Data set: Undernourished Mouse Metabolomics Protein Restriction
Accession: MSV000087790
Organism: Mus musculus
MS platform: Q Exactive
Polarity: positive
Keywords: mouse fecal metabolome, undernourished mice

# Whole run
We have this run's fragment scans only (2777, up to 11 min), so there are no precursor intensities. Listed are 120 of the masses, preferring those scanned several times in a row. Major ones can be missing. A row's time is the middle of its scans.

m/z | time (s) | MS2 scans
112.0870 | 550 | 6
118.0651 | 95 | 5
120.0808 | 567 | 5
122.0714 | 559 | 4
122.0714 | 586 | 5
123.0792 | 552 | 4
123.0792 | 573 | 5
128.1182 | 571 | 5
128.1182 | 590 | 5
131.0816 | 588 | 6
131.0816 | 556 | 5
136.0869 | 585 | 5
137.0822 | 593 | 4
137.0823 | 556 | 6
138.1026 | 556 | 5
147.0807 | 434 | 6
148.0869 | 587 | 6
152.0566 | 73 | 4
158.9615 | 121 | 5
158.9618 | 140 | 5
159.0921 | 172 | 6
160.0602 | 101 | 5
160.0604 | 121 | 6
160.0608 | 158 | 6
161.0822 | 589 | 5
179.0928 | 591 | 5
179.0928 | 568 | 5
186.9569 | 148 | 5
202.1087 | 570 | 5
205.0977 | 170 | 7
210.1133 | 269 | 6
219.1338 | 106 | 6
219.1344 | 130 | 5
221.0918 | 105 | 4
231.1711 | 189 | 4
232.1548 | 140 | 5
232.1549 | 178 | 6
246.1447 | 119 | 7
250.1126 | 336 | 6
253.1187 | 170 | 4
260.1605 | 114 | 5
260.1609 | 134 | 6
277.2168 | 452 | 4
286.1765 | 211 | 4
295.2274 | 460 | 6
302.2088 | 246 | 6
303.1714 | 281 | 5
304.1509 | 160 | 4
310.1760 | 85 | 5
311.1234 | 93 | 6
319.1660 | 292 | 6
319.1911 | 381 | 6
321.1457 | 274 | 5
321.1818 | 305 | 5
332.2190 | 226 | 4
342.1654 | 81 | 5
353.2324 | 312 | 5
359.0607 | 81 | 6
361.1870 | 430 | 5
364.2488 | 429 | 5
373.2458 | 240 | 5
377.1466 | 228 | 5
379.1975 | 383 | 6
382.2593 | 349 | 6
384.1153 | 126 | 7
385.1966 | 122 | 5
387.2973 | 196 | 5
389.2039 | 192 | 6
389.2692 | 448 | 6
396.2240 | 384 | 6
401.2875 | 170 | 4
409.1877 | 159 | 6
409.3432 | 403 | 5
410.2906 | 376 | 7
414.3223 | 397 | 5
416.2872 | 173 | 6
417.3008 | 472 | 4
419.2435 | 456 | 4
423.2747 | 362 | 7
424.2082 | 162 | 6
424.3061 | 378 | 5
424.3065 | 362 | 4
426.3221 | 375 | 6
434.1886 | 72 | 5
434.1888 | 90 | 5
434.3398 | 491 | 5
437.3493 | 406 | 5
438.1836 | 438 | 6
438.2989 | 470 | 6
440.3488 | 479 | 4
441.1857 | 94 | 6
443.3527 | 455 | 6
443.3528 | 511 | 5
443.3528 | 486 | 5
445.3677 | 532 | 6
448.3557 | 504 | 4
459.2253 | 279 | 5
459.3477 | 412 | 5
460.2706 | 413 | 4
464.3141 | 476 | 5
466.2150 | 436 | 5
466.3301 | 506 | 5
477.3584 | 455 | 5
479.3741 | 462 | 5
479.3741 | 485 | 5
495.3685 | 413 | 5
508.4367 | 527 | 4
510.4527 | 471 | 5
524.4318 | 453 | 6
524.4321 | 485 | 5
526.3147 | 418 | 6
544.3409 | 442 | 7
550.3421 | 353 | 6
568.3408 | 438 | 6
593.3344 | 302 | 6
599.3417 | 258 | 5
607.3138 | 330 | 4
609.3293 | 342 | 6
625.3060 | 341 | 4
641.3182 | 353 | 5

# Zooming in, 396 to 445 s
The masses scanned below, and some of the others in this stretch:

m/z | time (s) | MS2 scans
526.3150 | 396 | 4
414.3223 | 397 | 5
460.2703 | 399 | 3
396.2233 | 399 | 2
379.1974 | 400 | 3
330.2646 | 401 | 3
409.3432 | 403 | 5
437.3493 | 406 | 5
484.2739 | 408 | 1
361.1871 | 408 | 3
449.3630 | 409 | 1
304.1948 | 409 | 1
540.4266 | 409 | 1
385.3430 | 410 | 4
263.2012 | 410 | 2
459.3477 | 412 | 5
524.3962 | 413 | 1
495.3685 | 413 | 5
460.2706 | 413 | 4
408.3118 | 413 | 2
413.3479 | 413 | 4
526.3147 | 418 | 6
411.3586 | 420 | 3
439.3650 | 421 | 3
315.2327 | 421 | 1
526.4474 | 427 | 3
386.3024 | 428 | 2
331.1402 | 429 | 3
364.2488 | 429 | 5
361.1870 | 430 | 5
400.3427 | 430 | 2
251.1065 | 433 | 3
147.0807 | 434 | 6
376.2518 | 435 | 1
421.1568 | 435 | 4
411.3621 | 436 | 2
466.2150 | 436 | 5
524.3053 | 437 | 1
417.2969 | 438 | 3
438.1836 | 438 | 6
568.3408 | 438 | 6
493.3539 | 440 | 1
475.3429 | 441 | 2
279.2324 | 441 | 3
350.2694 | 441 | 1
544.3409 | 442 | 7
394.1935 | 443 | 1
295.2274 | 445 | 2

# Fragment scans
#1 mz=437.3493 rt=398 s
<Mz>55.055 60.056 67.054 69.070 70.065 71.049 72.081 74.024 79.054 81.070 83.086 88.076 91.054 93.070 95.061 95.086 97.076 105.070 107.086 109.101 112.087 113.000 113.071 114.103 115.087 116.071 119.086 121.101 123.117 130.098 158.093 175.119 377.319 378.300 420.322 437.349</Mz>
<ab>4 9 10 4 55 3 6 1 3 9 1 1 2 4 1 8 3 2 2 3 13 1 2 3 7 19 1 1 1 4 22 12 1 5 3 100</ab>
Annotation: C24H45N4O3+; most likely C24H44N4O3 as [M+H]+. No structure assigned. Class: Carboxylic acids and derivatives.
Peak formulas, by exact mass:
m/z 55.055 C4H7+
m/z 67.054 C5H7+
m/z 69.070 C5H9+
m/z 70.065 C4H8N+
m/z 71.049 C4H7O+
m/z 72.081 C4H10N+
m/z 79.054 C6H7+
m/z 81.070 C6H9+
m/z 91.054 C7H7+
m/z 93.070 C7H9+
m/z 95.086 C7H11+
m/z 97.076 C5H9N2+
m/z 109.101 C8H13+
m/z 112.087 C5H10N3+
m/z 114.103 C5H12N3+
m/z 115.087 C5H11N2O+
m/z 116.071 C5H10NO2+
m/z 130.098 C5H12N3O+
m/z 158.093 C6H12N3O2+
m/z 175.119 C6H15N4O2+
m/z 378.300 C23H40NO3+
m/z 420.322 C24H42N3O3+
m/z 437.349 C24H45N4O3+ precursor

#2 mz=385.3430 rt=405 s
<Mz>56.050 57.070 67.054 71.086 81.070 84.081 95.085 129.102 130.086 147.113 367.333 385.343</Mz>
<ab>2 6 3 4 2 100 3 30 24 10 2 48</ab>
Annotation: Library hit: Lys-C16:0; C22H44N2O3; [M+H]+; CCCCCCCCCCCCCCCC(=O)NC(CCCCN)C(=O)O. The spectrum does not separate it from CCCCCCCCCCCCCCCC(=O)NCCCCC(N)C(=O)O. Belongs to Organic acids and derivatives / Carboxylic acids and derivatives.
Peak formulas, by exact mass:
m/z 56.050 C3H6N+
m/z 57.070 C4H9+
m/z 67.054 C5H7+
m/z 71.086 C5H11+
m/z 81.070 C6H9+
m/z 84.081 C5H10N+
m/z 95.085 C7H11+
m/z 129.102 C6H13N2O+
m/z 130.086 C6H12NO2+
m/z 147.113 C6H15N2O2+
m/z 367.333 C22H43N2O2+
m/z 385.343 C22H45N2O3+ precursor

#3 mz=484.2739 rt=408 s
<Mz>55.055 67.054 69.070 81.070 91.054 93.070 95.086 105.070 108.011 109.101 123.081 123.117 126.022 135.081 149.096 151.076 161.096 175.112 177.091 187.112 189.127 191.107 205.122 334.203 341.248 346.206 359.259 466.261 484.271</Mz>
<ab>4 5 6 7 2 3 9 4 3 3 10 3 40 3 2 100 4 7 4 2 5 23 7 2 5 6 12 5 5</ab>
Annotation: C25H42NO6S+; most likely C25H41NO6S as [M+H]+. No structure assigned.
Chance of each structure for C25H41NO6S [M+H]+:
Cc1c(O)cc2c(c1C)OC(C)(CCCC(C)CCCC(C)C(=O)NCCS(=O)(=O)O)CC2 (in silico), p=0.20
not listed, p=0.80
Peak formulas, by exact mass:
m/z 55.055 C4H7+
m/z 67.054 C5H7+
m/z 69.070 C5H9+
m/z 81.070 C6H9+
m/z 95.086 C7H11+
m/z 123.081 C8H11O+
m/z 126.022 C2H8NO3S+
m/z 151.076 C9H11O2+
m/z 161.096 C11H13O+
m/z 175.112 C12H15O+
m/z 177.091 C11H13O2+
m/z 189.127 C13H17O+
m/z 191.107 C12H15O2+
m/z 205.122 C13H17O2+
m/z 341.248 C23H33O2+
m/z 346.206 C17H32NO4S+
m/z 359.259 C23H35O3+
m/z 466.261 C25H40NO5S+
m/z 484.271 C25H42NO6S+ precursor

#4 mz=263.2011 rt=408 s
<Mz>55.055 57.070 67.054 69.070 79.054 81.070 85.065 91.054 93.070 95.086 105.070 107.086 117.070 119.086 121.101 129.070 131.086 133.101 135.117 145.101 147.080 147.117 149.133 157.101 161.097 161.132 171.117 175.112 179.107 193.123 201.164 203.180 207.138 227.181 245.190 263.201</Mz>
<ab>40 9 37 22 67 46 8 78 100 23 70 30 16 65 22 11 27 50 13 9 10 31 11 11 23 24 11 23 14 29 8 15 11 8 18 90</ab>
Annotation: Composition C17H27O2+; not identified further.
Peak formulas, by exact mass:
m/z 55.055 C4H7+
m/z 57.070 C4H9+
m/z 67.054 C5H7+
m/z 69.070 C5H9+
m/z 79.054 C6H7+
m/z 81.070 C6H9+
m/z 85.065 C5H9O+
m/z 91.054 C7H7+
m/z 93.070 C7H9+
m/z 95.086 C7H11+
m/z 105.070 C8H9+
m/z 107.086 C8H11+
m/z 117.070 C9H9+
m/z 119.086 C9H11+
m/z 121.101 C9H13+
m/z 129.070 C10H9+
m/z 131.086 C10H11+
m/z 133.101 C10H13+
m/z 135.117 C10H15+
m/z 145.101 C11H13+
m/z 147.080 C10H11O+
m/z 147.117 C11H15+
m/z 149.133 C11H17+
m/z 161.097 C11H13O+
m/z 161.132 C12H17+
m/z 175.112 C12H15O+
m/z 179.107 C11H15O2+
m/z 193.123 C12H17O2+
m/z 201.164 C15H21+
m/z 203.180 C15H23+
m/z 207.138 C13H19O2+
m/z 245.190 C17H25O+
m/z 263.201 C17H27O2+ precursor

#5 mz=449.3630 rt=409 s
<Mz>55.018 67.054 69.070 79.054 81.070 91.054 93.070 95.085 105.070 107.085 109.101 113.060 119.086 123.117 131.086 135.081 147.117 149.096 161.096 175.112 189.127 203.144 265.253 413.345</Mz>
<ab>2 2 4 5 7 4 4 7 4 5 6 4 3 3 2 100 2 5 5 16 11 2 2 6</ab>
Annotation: Tentative composition C28H49O4+. Class: Prenol lipids.
Peak formulas, by exact mass:
m/z 69.070 C5H9+
m/z 79.054 C6H7+
m/z 81.070 C6H9+
m/z 91.054 C7H7+
m/z 95.085 C7H11+
m/z 107.085 C8H11+
m/z 109.101 C8H13+
m/z 135.081 C9H11O+
m/z 149.096 C10H13O+
m/z 161.096 C11H13O+
m/z 175.112 C12H15O+
m/z 189.127 C13H17O+

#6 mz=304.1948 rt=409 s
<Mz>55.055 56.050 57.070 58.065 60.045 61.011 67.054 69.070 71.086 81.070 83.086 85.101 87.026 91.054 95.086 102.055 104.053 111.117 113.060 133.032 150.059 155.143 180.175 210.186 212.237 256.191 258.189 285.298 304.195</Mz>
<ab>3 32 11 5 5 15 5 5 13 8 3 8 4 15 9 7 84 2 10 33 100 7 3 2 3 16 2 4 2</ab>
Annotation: C15H29NO3S, [M+H]+, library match (level 2). SMILES CCCCCCCCCC(=O)NC(CCSC)C(=O)O.
Peak formulas, by exact mass:
m/z 56.050 C3H6N+
m/z 57.070 C4H9+ from *CCCC
m/z 61.011 C2H5S+
m/z 67.054 C5H7+
m/z 71.086 C5H11+ from *CCCCC
m/z 81.070 C6H9+
m/z 85.101 C6H13+ from *CCCCCC
m/z 95.086 C7H11+
m/z 102.055 C4H8NO2+
m/z 104.053 C4H10NS+
m/z 133.032 C5H9O2S+ from *C(CCSC)C(=O)O
m/z 150.059 C5H12NO2S+ from *NC(CCSC)C(=O)O
m/z 155.143 C10H19O+ from *C(=O)CCCCCCCCC
m/z 180.175 C12H22N+
m/z 210.186 C13H24NO+
m/z 256.191 C14H26NO3+
m/z 258.189 C14H28NOS+
m/z 304.195 C15H30NO3S+ precursor

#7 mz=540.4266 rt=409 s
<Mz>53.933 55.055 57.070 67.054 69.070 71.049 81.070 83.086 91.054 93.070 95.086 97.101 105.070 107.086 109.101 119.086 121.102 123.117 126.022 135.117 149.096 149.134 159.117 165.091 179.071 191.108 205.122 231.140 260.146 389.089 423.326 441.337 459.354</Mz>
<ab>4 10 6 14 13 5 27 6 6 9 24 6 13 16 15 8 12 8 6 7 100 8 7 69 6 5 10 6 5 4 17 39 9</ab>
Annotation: Composition C31H58NO6+; not identified further. Class: Prenol lipids.
Peak formulas, by exact mass:
m/z 55.055 C4H7+
m/z 57.070 C4H9+
m/z 67.054 C5H7+
m/z 69.070 C5H9+
m/z 71.049 C4H7O+
m/z 81.070 C6H9+
m/z 83.086 C6H11+
m/z 91.054 C7H7+
m/z 93.070 C7H9+
m/z 95.086 C7H11+
m/z 97.101 C7H13+
m/z 105.070 C8H9+
m/z 107.086 C8H11+
m/z 109.101 C8H13+
m/z 119.086 C9H11+
m/z 121.102 C9H13+
m/z 123.117 C9H15+
m/z 135.117 C10H15+
m/z 149.096 C10H13O+
m/z 149.134 C11H17+
m/z 159.117 C12H15+
m/z 165.091 C10H13O2+
m/z 179.071 C10H11O3+
m/z 205.122 C13H17O2+
m/z 423.326 C29H43O2+
m/z 441.337 C29H45O3+

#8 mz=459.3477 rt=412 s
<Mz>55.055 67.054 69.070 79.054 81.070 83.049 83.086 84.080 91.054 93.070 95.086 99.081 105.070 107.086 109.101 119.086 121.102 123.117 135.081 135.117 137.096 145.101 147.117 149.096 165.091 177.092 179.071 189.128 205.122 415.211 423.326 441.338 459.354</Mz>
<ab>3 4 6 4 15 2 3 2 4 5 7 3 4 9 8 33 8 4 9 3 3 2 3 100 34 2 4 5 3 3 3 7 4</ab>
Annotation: Tentative composition C29H47O4+.
Peak formulas, by exact mass:
m/z 67.054 C5H7+
m/z 69.070 C5H9+
m/z 79.054 C6H7+
m/z 81.070 C6H9+
m/z 93.070 C7H9+
m/z 95.086 C7H11+
m/z 105.070 C8H9+
m/z 107.086 C8H11+
m/z 109.101 C8H13+
m/z 119.086 C9H11+
m/z 121.102 C9H13+
m/z 123.117 C9H15+
m/z 135.081 C9H11O+
m/z 149.096 C10H13O+
m/z 165.091 C10H13O2+
m/z 189.128 C13H17O+
m/z 441.338 C29H45O3+

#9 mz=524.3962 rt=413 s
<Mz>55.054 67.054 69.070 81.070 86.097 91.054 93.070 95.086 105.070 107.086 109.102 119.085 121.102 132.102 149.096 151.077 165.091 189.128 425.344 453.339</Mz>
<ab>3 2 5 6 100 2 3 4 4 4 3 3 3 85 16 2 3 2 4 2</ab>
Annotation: Level 4: C30H54NO6+.
Peak formulas, by exact mass:
m/z 69.070 C5H9+
m/z 81.070 C6H9+
m/z 86.097 C5H12N+
m/z 95.086 C7H11+
m/z 132.102 C6H14NO2+
m/z 149.096 C10H13O+

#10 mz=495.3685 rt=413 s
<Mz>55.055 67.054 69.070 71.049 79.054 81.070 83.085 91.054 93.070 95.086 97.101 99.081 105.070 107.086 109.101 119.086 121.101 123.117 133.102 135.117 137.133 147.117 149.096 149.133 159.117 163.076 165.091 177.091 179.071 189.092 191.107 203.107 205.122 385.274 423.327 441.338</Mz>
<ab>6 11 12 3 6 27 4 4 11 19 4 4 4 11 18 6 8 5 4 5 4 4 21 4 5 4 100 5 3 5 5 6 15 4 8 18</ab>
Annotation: C29H51O6+; most likely C29H50O6 as [M+H]+. No structure assigned.
Peak formulas, by exact mass:
m/z 55.055 C4H7+
m/z 67.054 C5H7+
m/z 69.070 C5H9+
m/z 79.054 C6H7+
m/z 81.070 C6H9+
m/z 83.085 C6H11+
m/z 93.070 C7H9+
m/z 95.086 C7H11+
m/z 107.086 C8H11+
m/z 109.101 C8H13+
m/z 119.086 C9H11+
m/z 121.101 C9H13+
m/z 123.117 C9H15+
m/z 135.117 C10H15+
m/z 137.133 C10H17+
m/z 147.117 C11H15+
m/z 149.096 C10H13O+
m/z 149.133 C11H17+
m/z 159.117 C12H15+
m/z 165.091 C10H13O2+
m/z 177.091 C11H13O2+
m/z 189.092 C12H13O2+
m/z 191.107 C12H15O2+
m/z 203.107 C13H15O2+
m/z 205.122 C13H17O2+
m/z 423.327 C29H43O2+
m/z 441.338 C29H45O3+

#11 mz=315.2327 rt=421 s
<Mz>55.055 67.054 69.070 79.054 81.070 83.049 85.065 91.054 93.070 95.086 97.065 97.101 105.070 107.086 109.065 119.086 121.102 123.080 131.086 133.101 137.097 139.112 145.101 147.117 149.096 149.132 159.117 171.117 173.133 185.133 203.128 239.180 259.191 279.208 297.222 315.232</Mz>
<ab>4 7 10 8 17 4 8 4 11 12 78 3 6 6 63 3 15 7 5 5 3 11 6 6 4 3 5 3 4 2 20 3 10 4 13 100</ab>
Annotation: Level 3: C21H30O2 | [M+H]+ | progesterone or isomer | CC(=O)C1CCC2C3CCC4=CC(=O)CCC4(C)C3CCC12C Could also be CC(=O)C1CCC2C3CC=C4CC(=O)CCC4(C)C3CCC12C.
Peak formulas, by exact mass:
m/z 67.054 C5H7+
m/z 69.070 C5H9+
m/z 79.054 C6H7+
m/z 81.070 C6H9+
m/z 83.049 C5H7O+
m/z 85.065 C5H9O+
m/z 91.054 C7H7+
m/z 93.070 C7H9+
m/z 95.086 C7H11+
m/z 97.065 C6H9O+
m/z 105.070 C8H9+
m/z 107.086 C8H11+
m/z 109.065 C7H9O+
m/z 119.086 C9H11+
m/z 121.102 C9H13+
m/z 123.080 C8H11O+
m/z 131.086 C10H11+
m/z 133.101 C10H13+
m/z 137.097 C9H13O+
m/z 145.101 C11H13+
m/z 147.117 C11H15+
m/z 149.096 C10H13O+
m/z 159.117 C12H15+
m/z 171.117 C13H15+
m/z 173.133 C13H17+
m/z 185.133 C14H17+
m/z 239.180 C18H23+
m/z 297.222 C21H29O+
m/z 315.232 C21H31O2+ precursor

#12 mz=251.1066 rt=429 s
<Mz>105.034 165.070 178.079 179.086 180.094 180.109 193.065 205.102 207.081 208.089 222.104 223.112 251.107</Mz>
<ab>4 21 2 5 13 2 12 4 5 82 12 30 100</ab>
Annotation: Level 4: C17H15O2+.
Peak formulas, by exact mass:
m/z 105.034 C7H5O+
m/z 165.070 C13H9+
m/z 179.086 C14H11+
m/z 180.094 C14H12+•
m/z 193.065 C14H9O+
m/z 205.102 C16H13+
m/z 207.081 C15H11O+
m/z 208.089 C15H12O+•
m/z 222.104 C16H14O+•
m/z 223.112 C16H15O+
m/z 251.107 C17H15O2+ precursor

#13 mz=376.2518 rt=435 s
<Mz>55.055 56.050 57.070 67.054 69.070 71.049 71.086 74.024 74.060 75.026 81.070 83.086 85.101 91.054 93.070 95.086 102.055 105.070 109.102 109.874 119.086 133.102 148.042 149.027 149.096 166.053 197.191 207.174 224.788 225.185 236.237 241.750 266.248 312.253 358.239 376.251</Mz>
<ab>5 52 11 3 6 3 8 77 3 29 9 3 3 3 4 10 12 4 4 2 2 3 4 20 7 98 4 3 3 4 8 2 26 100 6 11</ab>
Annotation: C19H38NO4S+; most likely C19H37NO4S as [M+H]+. No structure assigned. Class: Carboxylic acids and derivatives.
Chance of each structure for C19H37NO4S [M+H]+:
4-methylsulfinyl-2-(tetradecanoylamino)butanoic acid, CCCCCCCCCCCCCC(=O)NC(CCS(C)=O)C(=O)O (in silico), p=0.12
not listed, p=0.88
Peak formulas, by exact mass:
m/z 55.055 C4H7+
m/z 56.050 C3H6N+
m/z 57.070 C4H9+
m/z 69.070 C5H9+
m/z 71.086 C5H11+
m/z 74.024 C2H4NO2+
m/z 81.070 C6H9+
m/z 95.086 C7H11+
m/z 102.055 C4H8NO2+
m/z 105.070 C8H9+
m/z 148.042 C5H10NO2S+
m/z 149.027 C5H9O3S+
m/z 149.096 C10H13O+
m/z 166.053 C5H12NO3S+
m/z 236.237 C16H30N+
m/z 266.248 C17H32NO+
m/z 312.253 C18H34NO3+
m/z 376.251 C19H38NO4S+ precursor

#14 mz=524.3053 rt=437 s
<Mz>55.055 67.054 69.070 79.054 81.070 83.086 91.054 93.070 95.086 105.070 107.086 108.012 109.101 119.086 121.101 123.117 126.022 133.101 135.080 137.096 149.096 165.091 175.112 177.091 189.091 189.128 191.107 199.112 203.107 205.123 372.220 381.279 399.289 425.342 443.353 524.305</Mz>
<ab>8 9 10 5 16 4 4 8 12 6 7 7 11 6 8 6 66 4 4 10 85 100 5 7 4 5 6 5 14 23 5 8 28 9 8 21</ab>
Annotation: Composition C28H46NO6S+; not identified further.
Peak formulas, by exact mass:
m/z 55.055 C4H7+
m/z 67.054 C5H7+
m/z 69.070 C5H9+
m/z 79.054 C6H7+
m/z 81.070 C6H9+
m/z 83.086 C6H11+
m/z 93.070 C7H9+
m/z 95.086 C7H11+
m/z 105.070 C8H9+
m/z 107.086 C8H11+
m/z 108.012 C2H6NO2S+
m/z 109.101 C8H13+
m/z 119.086 C9H11+
m/z 121.101 C9H13+
m/z 123.117 C9H15+
m/z 126.022 C2H8NO3S+
m/z 133.101 C10H13+
m/z 137.096 C9H13O+
m/z 149.096 C10H13O+
m/z 165.091 C10H13O2+
m/z 175.112 C12H15O+
m/z 177.091 C11H13O2+
m/z 189.091 C12H13O2+
m/z 189.128 C13H17O+
m/z 191.107 C12H15O2+
m/z 199.112 C14H15O+
m/z 203.107 C13H15O2+
m/z 205.123 C13H17O2+
m/z 372.220 C19H34NO4S+
m/z 381.279 C26H37O2+
m/z 399.289 C26H39O3+
m/z 524.305 C28H46NO6S+ precursor

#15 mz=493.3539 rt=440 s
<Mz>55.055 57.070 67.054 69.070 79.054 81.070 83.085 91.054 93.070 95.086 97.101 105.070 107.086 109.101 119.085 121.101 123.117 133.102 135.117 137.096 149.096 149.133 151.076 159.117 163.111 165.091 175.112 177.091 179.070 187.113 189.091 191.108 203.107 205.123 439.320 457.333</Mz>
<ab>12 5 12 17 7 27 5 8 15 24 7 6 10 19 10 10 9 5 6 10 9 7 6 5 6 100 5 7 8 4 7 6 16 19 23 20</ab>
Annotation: C29H49O6+; most likely C29H48O6 as [M+H]+. No structure assigned.
Peak formulas, by exact mass:
m/z 55.055 C4H7+
m/z 57.070 C4H9+
m/z 67.054 C5H7+
m/z 69.070 C5H9+
m/z 79.054 C6H7+
m/z 81.070 C6H9+
m/z 83.085 C6H11+
m/z 91.054 C7H7+
m/z 93.070 C7H9+
m/z 95.086 C7H11+
m/z 97.101 C7H13+
m/z 105.070 C8H9+
m/z 107.086 C8H11+
m/z 109.101 C8H13+
m/z 119.085 C9H11+
m/z 121.101 C9H13+
m/z 123.117 C9H15+
m/z 133.102 C10H13+
m/z 135.117 C10H15+
m/z 137.096 C9H13O+
m/z 149.096 C10H13O+
m/z 149.133 C11H17+
m/z 151.076 C9H11O2+
m/z 159.117 C12H15+
m/z 163.111 C11H15O+
m/z 165.091 C10H13O2+
m/z 175.112 C12H15O+
m/z 177.091 C11H13O2+
m/z 179.070 C10H11O3+
m/z 187.113 C13H15O+
m/z 189.091 C12H13O2+
m/z 203.107 C13H15O2+
m/z 205.123 C13H17O2+
m/z 439.320 C29H43O3+
m/z 457.333 C29H45O4+

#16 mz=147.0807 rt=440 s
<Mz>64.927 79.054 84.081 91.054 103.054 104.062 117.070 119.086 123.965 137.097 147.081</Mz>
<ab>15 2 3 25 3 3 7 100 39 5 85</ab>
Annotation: Composition C10H11O+; not identified further.
Peak formulas, by exact mass:
m/z 91.054 C7H7+
m/z 117.070 C9H9+
m/z 119.086 C9H11+
m/z 147.081 C10H11O+ precursor

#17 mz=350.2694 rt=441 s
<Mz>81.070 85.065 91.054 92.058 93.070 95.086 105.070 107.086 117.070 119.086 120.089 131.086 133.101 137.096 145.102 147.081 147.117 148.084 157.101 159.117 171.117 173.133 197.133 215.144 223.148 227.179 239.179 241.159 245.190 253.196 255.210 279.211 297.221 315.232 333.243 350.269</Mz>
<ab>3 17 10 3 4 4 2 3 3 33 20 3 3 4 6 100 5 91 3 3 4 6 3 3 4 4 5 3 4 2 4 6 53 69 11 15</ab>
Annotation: C21H36NO3+; most likely C21H32O3 as [M+NH4]+. No structure assigned.
Chance of each structure for C21H32O3 [M+NH4]+:
11alpha-Hydroxy-5beta-pregnane-3,20-dione, CC(=O)C1CCC2C3CCC4CC(=O)CCC4(C)C3C(O)CC12C, p=0.25
CC(=O)C1CCC2C3CC4OC45CC(O)CCC5(C)C3CCC12C, p=0.06
CC(=O)C1CCC2C3CCC4CC(=O)CC(O)C4(C)C3CCC12C, p=0.06
CC(=O)C1CCC2C3CCC4CC(=O)CCC4(C)C3(O)CCC12C, p=0.05
12-hydroxypregnane-3,20-dione, CC(=O)C1CCC2C3CCC4CC(=O)CCC4(C)C3CC(O)C12C, p=0.05
not listed, p=0.53
Peak formulas, by exact mass:
m/z 85.065 C5H9O+
m/z 91.054 C7H7+
m/z 119.086 C9H11+
m/z 137.096 C9H13O+
m/z 145.102 C11H13+
m/z 147.081 C10H11O+
m/z 147.117 C11H15+
m/z 171.117 C13H15+
m/z 173.133 C13H17+
m/z 239.179 C18H23+
m/z 245.190 C17H25O+
m/z 279.211 C21H27+
m/z 297.221 C21H29O+
m/z 315.232 C21H31O2+
m/z 333.243 C21H33O3+
m/z 350.269 C21H36NO3+ precursor

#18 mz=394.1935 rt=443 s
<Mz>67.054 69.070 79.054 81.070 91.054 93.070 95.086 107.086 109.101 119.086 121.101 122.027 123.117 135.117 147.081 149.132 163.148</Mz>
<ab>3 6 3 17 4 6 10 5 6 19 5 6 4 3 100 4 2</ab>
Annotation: Small ions: 119.086 C9H11+, 109.101 C8H13+, 107.086 C8H11+, 95.086 C7H11+, 93.070 C7H9+, 81.070 C6H9+, 69.070 C5H9+. Candidate ion formulas, none certain: C25H29ClNO+, score 0.19.

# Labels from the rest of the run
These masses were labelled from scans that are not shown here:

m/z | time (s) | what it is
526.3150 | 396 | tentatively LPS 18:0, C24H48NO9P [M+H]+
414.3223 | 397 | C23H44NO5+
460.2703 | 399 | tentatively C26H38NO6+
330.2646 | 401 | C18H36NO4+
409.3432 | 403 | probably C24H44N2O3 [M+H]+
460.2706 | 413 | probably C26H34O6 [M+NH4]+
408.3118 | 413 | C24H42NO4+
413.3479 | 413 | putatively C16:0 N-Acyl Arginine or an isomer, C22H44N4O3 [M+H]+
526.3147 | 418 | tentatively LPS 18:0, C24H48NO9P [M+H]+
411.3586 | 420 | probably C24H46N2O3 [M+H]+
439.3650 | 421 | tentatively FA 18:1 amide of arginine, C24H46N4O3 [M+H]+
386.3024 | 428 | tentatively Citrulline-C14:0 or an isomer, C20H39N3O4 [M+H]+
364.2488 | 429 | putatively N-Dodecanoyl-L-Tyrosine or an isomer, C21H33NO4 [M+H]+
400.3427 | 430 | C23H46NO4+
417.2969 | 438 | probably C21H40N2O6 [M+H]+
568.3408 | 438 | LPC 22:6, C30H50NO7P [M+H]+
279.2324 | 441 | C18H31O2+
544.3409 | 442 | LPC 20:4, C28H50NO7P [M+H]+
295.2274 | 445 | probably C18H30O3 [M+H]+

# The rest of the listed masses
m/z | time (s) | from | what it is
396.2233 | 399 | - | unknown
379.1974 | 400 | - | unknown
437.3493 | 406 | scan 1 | probably C24H44N4O3 [M+H]+
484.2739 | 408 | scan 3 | probably C25H41NO6S [M+H]+
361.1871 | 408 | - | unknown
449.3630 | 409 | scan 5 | tentatively C28H49O4+
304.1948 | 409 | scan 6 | putatively CCCCCCCCCC(=O)NC(CCSC)C(=O)O, C15H29NO3S [M+H]+
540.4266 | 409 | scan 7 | C31H58NO6+
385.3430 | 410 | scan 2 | putatively Lys-C16:0 or an isomer, C22H44N2O3 [M+H]+
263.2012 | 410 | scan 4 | C17H27O2+
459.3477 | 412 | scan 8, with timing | probably [M+H-2H2O]+ of the molecule that gives 495.3685 (C29H50O6)
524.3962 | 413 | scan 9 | C30H54NO6+
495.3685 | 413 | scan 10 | probably C29H50O6 [M+H]+
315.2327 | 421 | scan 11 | tentatively progesterone or an isomer, C21H30O2 [M+H]+
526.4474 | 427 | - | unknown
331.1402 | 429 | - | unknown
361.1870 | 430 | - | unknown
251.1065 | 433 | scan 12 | C17H15O2+
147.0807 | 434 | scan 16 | C10H11O+
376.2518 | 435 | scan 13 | probably C19H37NO4S [M+H]+
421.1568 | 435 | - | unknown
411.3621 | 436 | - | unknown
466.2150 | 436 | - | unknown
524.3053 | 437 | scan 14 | C28H46NO6S+
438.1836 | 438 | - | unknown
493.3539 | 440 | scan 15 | probably C29H48O6 [M+H]+
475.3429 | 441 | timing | probably [M+H-H2O]+ of the molecule that gives 493.3539 (C29H48O6)
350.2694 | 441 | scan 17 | probably C21H32O3 [M+NH4]+
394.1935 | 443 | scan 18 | unknown

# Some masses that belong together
- At 413 s, 2 masses probably come from one molecule, C29H50O6: 495.3685 [M+H]+ and 459.3477 [M+H-2H2O]+.
- At 440 s, 2 masses probably come from one molecule, C29H48O6: 493.3539 [M+H]+ and 475.3429 [M+H-H2O]+.